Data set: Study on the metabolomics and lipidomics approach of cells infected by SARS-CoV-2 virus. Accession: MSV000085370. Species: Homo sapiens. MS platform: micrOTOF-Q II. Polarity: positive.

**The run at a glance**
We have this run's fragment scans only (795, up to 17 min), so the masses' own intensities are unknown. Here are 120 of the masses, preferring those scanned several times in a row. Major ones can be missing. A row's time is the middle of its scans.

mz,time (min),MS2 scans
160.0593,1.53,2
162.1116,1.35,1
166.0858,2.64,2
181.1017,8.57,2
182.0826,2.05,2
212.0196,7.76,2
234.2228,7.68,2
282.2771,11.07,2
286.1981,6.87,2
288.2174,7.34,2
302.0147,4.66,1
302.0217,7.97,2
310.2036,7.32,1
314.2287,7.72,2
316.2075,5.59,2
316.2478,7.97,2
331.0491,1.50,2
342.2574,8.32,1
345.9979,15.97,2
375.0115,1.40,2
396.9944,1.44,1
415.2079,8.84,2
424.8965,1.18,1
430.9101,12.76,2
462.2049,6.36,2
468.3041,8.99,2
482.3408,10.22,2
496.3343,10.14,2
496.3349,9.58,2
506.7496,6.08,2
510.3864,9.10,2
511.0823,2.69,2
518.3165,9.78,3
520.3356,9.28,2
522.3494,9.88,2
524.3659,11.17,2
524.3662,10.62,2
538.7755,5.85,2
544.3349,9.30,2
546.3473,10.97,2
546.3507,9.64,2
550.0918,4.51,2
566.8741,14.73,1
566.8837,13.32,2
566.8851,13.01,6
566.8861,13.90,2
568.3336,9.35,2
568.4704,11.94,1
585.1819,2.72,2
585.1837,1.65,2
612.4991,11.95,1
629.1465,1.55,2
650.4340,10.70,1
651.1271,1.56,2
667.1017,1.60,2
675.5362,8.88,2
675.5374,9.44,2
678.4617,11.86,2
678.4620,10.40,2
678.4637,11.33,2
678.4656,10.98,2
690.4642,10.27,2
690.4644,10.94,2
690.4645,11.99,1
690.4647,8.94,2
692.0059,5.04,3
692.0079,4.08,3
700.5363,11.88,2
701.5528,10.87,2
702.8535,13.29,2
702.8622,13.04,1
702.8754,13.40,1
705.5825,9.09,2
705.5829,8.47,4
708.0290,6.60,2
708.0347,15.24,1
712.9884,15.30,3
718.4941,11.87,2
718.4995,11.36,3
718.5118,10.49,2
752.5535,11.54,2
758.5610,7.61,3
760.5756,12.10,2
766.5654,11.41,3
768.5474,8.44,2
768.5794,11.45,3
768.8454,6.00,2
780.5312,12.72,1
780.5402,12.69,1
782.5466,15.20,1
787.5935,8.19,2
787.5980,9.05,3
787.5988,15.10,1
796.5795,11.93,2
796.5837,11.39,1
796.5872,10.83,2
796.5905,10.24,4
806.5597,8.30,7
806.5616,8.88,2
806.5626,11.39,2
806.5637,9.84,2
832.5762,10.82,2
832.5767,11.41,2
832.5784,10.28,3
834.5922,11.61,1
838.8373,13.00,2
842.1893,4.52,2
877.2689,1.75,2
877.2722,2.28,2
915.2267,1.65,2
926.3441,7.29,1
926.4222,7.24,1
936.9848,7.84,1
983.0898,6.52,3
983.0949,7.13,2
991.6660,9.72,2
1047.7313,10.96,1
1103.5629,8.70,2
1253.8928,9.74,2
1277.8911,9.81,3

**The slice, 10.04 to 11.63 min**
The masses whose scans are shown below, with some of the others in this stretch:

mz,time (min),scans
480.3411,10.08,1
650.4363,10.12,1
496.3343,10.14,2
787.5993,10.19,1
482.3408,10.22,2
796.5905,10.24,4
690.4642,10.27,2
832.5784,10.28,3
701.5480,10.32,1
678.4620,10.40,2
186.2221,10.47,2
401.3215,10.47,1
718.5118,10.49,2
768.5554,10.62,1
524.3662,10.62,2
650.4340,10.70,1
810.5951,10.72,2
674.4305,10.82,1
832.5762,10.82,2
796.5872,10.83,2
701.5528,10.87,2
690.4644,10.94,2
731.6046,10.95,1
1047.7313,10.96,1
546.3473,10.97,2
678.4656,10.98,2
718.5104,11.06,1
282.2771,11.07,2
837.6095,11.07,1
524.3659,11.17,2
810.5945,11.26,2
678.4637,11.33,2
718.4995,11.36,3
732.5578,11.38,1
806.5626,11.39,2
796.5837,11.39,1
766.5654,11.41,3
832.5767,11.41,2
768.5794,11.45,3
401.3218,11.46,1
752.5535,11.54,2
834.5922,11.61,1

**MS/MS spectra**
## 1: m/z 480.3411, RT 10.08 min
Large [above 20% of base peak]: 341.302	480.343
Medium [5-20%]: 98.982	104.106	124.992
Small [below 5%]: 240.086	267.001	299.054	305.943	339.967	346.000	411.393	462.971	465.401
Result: A weak lead: LPC O-16:1, C24H50NO6P, [M+H]+. Confidence 0.58.
Peak formulas, by exact mass:
104.106 = C5H14NO+
341.302 = C21H41O3+
480.343 = C24H51NO6P+ (precursor)

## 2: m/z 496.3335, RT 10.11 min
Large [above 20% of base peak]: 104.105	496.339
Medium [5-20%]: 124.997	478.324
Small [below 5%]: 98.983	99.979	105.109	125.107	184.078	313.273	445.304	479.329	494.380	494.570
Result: Composition C24H51NO7P+; not identified further.

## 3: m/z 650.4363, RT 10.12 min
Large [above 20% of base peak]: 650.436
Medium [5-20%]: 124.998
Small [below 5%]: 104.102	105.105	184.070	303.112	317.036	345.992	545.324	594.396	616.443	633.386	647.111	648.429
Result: Ion formula probably C33H65NO9P+.

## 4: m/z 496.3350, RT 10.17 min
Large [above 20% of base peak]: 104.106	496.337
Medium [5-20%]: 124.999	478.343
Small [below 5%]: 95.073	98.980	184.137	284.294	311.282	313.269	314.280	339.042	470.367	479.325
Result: Composition C24H51NO7P+; not identified further. Confidence 0.97. Likely class: Glycerophospholipids.
Peak formulas, by exact mass:
104.106 = C5H14NO+
124.999 = C2H6O4P+
284.294 = C18H38NO+
496.337 = C24H51NO7P+ (precursor)

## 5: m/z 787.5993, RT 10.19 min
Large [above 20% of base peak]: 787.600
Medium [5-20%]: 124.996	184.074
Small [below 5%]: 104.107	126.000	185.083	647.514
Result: Composition C44H85NO8P+; not identified further. Confidence 0.97. Likely class: Glycerophospholipids. What was isolated is the M+1 isotope of that ion.

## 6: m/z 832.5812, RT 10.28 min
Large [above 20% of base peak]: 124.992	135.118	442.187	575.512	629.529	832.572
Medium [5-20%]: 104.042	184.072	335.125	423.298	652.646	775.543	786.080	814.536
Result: Ion formula probably C46H84NNaO8P+. This ion alone may not settle the call.

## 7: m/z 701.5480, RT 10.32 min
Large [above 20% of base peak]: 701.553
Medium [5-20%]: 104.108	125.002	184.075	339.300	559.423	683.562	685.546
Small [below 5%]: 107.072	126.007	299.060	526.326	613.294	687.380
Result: Ion formula probably C39H78N2O6P+. A better scan would help confirm this.

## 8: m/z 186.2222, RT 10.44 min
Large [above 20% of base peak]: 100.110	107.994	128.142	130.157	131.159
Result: Unknown.

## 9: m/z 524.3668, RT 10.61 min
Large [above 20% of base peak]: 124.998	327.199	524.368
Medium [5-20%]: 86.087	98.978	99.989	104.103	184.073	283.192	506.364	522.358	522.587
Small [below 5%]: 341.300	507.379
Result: Composition C26H55NO7P+; not identified further. A better scan would help confirm this.

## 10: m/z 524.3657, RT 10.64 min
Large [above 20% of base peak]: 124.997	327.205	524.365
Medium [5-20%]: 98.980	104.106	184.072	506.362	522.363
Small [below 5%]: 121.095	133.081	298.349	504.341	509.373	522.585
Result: Level 3: LPC 18:0 | C26H54NO7P | [M+H]+.
Peak formulas, by exact mass:
104.106 = C5H14NO+
184.072 = C5H15NO4P+
524.365 = C26H55NO7P+ (precursor)

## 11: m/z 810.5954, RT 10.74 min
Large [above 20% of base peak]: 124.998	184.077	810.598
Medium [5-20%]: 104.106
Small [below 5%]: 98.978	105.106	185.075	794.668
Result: Composition C46H85NO8P+; not identified further. A better scan would help confirm this.

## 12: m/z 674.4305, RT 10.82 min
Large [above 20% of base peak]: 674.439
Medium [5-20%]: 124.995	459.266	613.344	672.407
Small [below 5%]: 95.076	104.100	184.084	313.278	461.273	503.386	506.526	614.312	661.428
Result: Ion formula probably C35H65NO9P+. A better scan would help confirm this.

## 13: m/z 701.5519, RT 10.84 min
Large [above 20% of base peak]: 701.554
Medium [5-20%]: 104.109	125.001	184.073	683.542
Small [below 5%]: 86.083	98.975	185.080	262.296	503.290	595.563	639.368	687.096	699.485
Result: Lipid: SM 34:2;O2 (C39H77N2O6P, [M+H]+).
Peak formulas, by exact mass:
184.073 = C5H15NO4P+
683.542 = C39H76N2O5P+ loss of H2O
701.554 = C39H78N2O6P+ (precursor)

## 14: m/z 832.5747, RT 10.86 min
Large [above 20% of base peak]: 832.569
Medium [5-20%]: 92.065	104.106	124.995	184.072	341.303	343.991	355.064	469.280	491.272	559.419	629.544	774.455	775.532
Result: phosphatidylcholine; PC 40:7; C48H82NO8P; [M+H]+.
Peak formulas, by exact mass:
104.106 = C5H14NO+
184.072 = C5H15NO4P+
341.303 = C21H41O3+
469.280 = C28H39NO5+•
491.272 = C24H44O8P+
629.544 = C41H73O4+

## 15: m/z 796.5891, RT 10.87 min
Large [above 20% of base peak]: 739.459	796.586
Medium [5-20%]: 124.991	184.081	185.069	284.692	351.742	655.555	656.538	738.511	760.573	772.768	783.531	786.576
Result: Precursor loses 2 H2O to 760.573.

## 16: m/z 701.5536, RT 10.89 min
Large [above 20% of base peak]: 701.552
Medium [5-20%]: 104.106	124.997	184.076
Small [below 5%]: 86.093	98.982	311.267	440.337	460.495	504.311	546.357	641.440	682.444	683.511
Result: Likely formula C39H77N2O6P ([M+H]+, ion C39H78N2O6P+).

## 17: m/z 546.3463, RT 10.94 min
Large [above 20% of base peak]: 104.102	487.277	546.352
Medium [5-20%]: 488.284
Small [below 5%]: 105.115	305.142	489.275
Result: A weak lead: LPC 18:0, C26H54NO7P, [M+Na]+. Confidence 0.66.
Peak formulas, by exact mass:
487.277 = C23H45NaO7P+ loss of C3H9N
546.352 = C26H54NNaO7P+ (precursor)

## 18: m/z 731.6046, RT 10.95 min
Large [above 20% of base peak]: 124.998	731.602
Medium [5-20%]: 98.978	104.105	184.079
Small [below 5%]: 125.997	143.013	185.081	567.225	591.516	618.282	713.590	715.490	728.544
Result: Ion formula probably C41H84N2O6P+. A better scan would help confirm this. Confidence 0.74.
Peak formulas, by exact mass:
591.516 = C33H72N2O4P+
713.590 = C41H82N2O5P+ loss of H2O
731.602 = C41H84N2O6P+ (precursor)

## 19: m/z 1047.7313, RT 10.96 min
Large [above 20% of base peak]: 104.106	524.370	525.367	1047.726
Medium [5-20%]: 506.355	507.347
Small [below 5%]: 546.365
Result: Appears at about the same time as scan 17, and the two masses fit one molecule, C26H54NO7P, as [M+Na]+ there and [2M+H]+ here. The ion is then C52H109N2O14P2+.

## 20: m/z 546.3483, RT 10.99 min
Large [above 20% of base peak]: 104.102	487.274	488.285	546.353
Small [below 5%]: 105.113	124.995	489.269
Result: Probably LPC 18:0, C26H54NO7P, as [M+Na]+. A better scan would help confirm this. Confidence 0.83.
Peak formulas, by exact mass:
487.274 = C23H45NaO7P+ loss of C3H9N
546.353 = C26H54NNaO7P+ (precursor)

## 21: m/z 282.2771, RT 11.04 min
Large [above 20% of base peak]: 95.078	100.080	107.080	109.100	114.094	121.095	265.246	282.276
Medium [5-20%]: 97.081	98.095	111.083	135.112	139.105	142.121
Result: Ion formula probably C18H36NO+. Much of the strong signal is not assigned to this ion.

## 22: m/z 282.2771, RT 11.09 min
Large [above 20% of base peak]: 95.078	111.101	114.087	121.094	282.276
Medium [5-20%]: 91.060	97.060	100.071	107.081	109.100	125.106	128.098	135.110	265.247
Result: Ion formula probably C18H36NO+. Much of the strong signal is not assigned to this ion.

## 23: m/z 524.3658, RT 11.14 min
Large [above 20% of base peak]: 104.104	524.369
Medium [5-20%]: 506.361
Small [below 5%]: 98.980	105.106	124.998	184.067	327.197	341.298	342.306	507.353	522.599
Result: Ion formula probably C26H55NO7P+. This ion alone may not settle the call.

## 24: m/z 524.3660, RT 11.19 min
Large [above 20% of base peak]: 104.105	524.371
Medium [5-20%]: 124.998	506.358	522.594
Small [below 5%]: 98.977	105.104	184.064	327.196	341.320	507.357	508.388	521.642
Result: Composition C26H55NO7P+; not identified further.

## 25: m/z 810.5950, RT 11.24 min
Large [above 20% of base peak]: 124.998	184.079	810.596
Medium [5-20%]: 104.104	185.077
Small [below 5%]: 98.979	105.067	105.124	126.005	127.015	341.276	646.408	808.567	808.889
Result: Composition C46H85NO8P+; not identified further. A better scan would help confirm this.

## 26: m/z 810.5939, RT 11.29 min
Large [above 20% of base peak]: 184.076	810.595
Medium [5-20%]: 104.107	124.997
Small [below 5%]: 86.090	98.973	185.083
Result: Composition C46H85NO8P+; not identified further. A better scan would help confirm this.

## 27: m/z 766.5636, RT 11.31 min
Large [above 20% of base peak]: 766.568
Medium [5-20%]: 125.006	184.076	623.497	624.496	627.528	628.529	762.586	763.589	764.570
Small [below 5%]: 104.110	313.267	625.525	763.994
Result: Ion formula probably C44H81NO7P+. A better scan would help confirm this.

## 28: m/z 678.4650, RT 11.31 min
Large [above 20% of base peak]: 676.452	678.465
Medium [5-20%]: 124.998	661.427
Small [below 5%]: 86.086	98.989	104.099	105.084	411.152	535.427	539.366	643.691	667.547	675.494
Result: Ion formula probably C35H69NO9P+. A better scan would help confirm this.

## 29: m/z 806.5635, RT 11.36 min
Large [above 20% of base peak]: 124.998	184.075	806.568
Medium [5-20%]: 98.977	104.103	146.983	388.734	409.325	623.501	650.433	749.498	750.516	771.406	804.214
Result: Likely formula C46H80NO8P ([M+H]+, ion C46H81NO8P+). Confidence 0.82. Likely class: Glycerophospholipids.
Peak formulas, by exact mass:
124.998 = C2H6O4P+
146.983 = C4H4O4P+
184.075 = C12H10NO+
749.498 = C42H72NO8P+•
806.568 = C46H81NO8P+ (precursor)

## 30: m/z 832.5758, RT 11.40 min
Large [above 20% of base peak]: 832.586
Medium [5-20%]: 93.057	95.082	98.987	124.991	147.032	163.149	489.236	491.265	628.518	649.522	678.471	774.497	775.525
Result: Composition C46H84NNaO8P+; not identified further. This ion alone may not settle the call.

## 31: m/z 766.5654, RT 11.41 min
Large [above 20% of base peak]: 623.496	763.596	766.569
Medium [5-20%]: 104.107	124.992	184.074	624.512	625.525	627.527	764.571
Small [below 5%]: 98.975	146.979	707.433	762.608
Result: Ion formula probably C44H81NO7P+.

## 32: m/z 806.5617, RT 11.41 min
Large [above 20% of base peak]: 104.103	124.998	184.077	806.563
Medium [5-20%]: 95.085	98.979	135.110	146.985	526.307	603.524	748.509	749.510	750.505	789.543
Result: Composition C46H81NO8P+; not identified further.

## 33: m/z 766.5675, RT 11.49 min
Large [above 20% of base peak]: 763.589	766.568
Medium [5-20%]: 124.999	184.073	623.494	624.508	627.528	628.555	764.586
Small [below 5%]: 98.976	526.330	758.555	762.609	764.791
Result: Lipid: PC O-36:5 (C44H80NO7P, [M+H]+).
Peak formulas, by exact mass:
124.999 = C2H6O4P+
184.073 = C5H15NO4P+
624.508 = C37H71NO4P+
627.528 = C41H71O4+
766.568 = C44H81NO7P+ (precursor)

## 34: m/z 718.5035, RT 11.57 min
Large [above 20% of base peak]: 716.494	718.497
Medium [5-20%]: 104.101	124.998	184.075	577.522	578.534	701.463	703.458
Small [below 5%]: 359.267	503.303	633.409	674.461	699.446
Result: No annotation.

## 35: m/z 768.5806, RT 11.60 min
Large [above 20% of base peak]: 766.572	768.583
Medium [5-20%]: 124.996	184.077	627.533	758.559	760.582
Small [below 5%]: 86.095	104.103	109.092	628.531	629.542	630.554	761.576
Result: Ion formula probably C44H83NO7P+. A better scan would help confirm this.

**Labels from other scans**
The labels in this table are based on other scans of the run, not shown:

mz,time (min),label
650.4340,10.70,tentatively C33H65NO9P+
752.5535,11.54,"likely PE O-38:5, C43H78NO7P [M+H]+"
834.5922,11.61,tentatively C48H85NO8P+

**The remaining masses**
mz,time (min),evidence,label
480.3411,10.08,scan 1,"tentatively LPC O-16:1, C24H50NO6P [M+H]+"
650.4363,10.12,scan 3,tentatively C33H65NO9P+
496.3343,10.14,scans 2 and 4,probably C24H51NO7P+
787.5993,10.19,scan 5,perhaps an isotope peak of C44H85NO8P+
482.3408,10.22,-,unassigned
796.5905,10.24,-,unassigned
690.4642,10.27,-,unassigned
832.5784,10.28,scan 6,tentatively C46H84NNaO8P+
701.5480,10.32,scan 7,tentatively C39H78N2O6P+
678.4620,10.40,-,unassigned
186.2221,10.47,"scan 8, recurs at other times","unassigned (perhaps background, or a peak's tail)"
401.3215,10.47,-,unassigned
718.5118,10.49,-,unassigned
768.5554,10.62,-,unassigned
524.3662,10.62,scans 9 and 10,"LPC 18:0, C26H54NO7P [M+H]+"
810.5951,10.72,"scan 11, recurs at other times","probably C46H85NO8P+ (perhaps background, or a peak's tail)"
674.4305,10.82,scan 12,tentatively C35H65NO9P+
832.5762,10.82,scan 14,"PC 40:7, C48H82NO8P [M+H]+"
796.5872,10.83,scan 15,unassigned
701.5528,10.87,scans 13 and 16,"SM 34:2;O2, C39H77N2O6P [M+H]+"
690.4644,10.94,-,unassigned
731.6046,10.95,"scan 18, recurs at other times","tentatively C41H84N2O6P+ (perhaps background, or a peak's tail)"
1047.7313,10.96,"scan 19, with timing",probably [2M+H]+ of the molecule that gives 546.3473 (likely LPC 18:0)
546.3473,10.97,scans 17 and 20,"likely LPC 18:0, C26H54NO7P [M+Na]+"
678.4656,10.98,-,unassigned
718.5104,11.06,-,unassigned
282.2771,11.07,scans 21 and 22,tentatively C18H36NO+ (the spectrum may be mixed)
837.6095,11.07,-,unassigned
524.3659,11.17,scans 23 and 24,tentatively C26H55NO7P+
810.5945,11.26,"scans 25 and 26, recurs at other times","probably C46H85NO8P+ (perhaps background, or a peak's tail)"
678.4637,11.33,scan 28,tentatively C35H69NO9P+
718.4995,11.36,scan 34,unassigned
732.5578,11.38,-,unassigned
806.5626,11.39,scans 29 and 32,probably C46H80NO8P [M+H]+
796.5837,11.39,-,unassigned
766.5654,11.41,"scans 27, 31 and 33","PC O-36:5, C44H80NO7P [M+H]+"
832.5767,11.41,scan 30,probably C46H84NNaO8P+
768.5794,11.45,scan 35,tentatively C44H83NO7P+
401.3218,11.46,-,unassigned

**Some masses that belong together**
- At 10.97 min, 2 masses probably come from one molecule, likely LPC 18:0 (C26H54NO7P): 546.3473 [M+Na]+ and 1047.7313 [2M+H]+.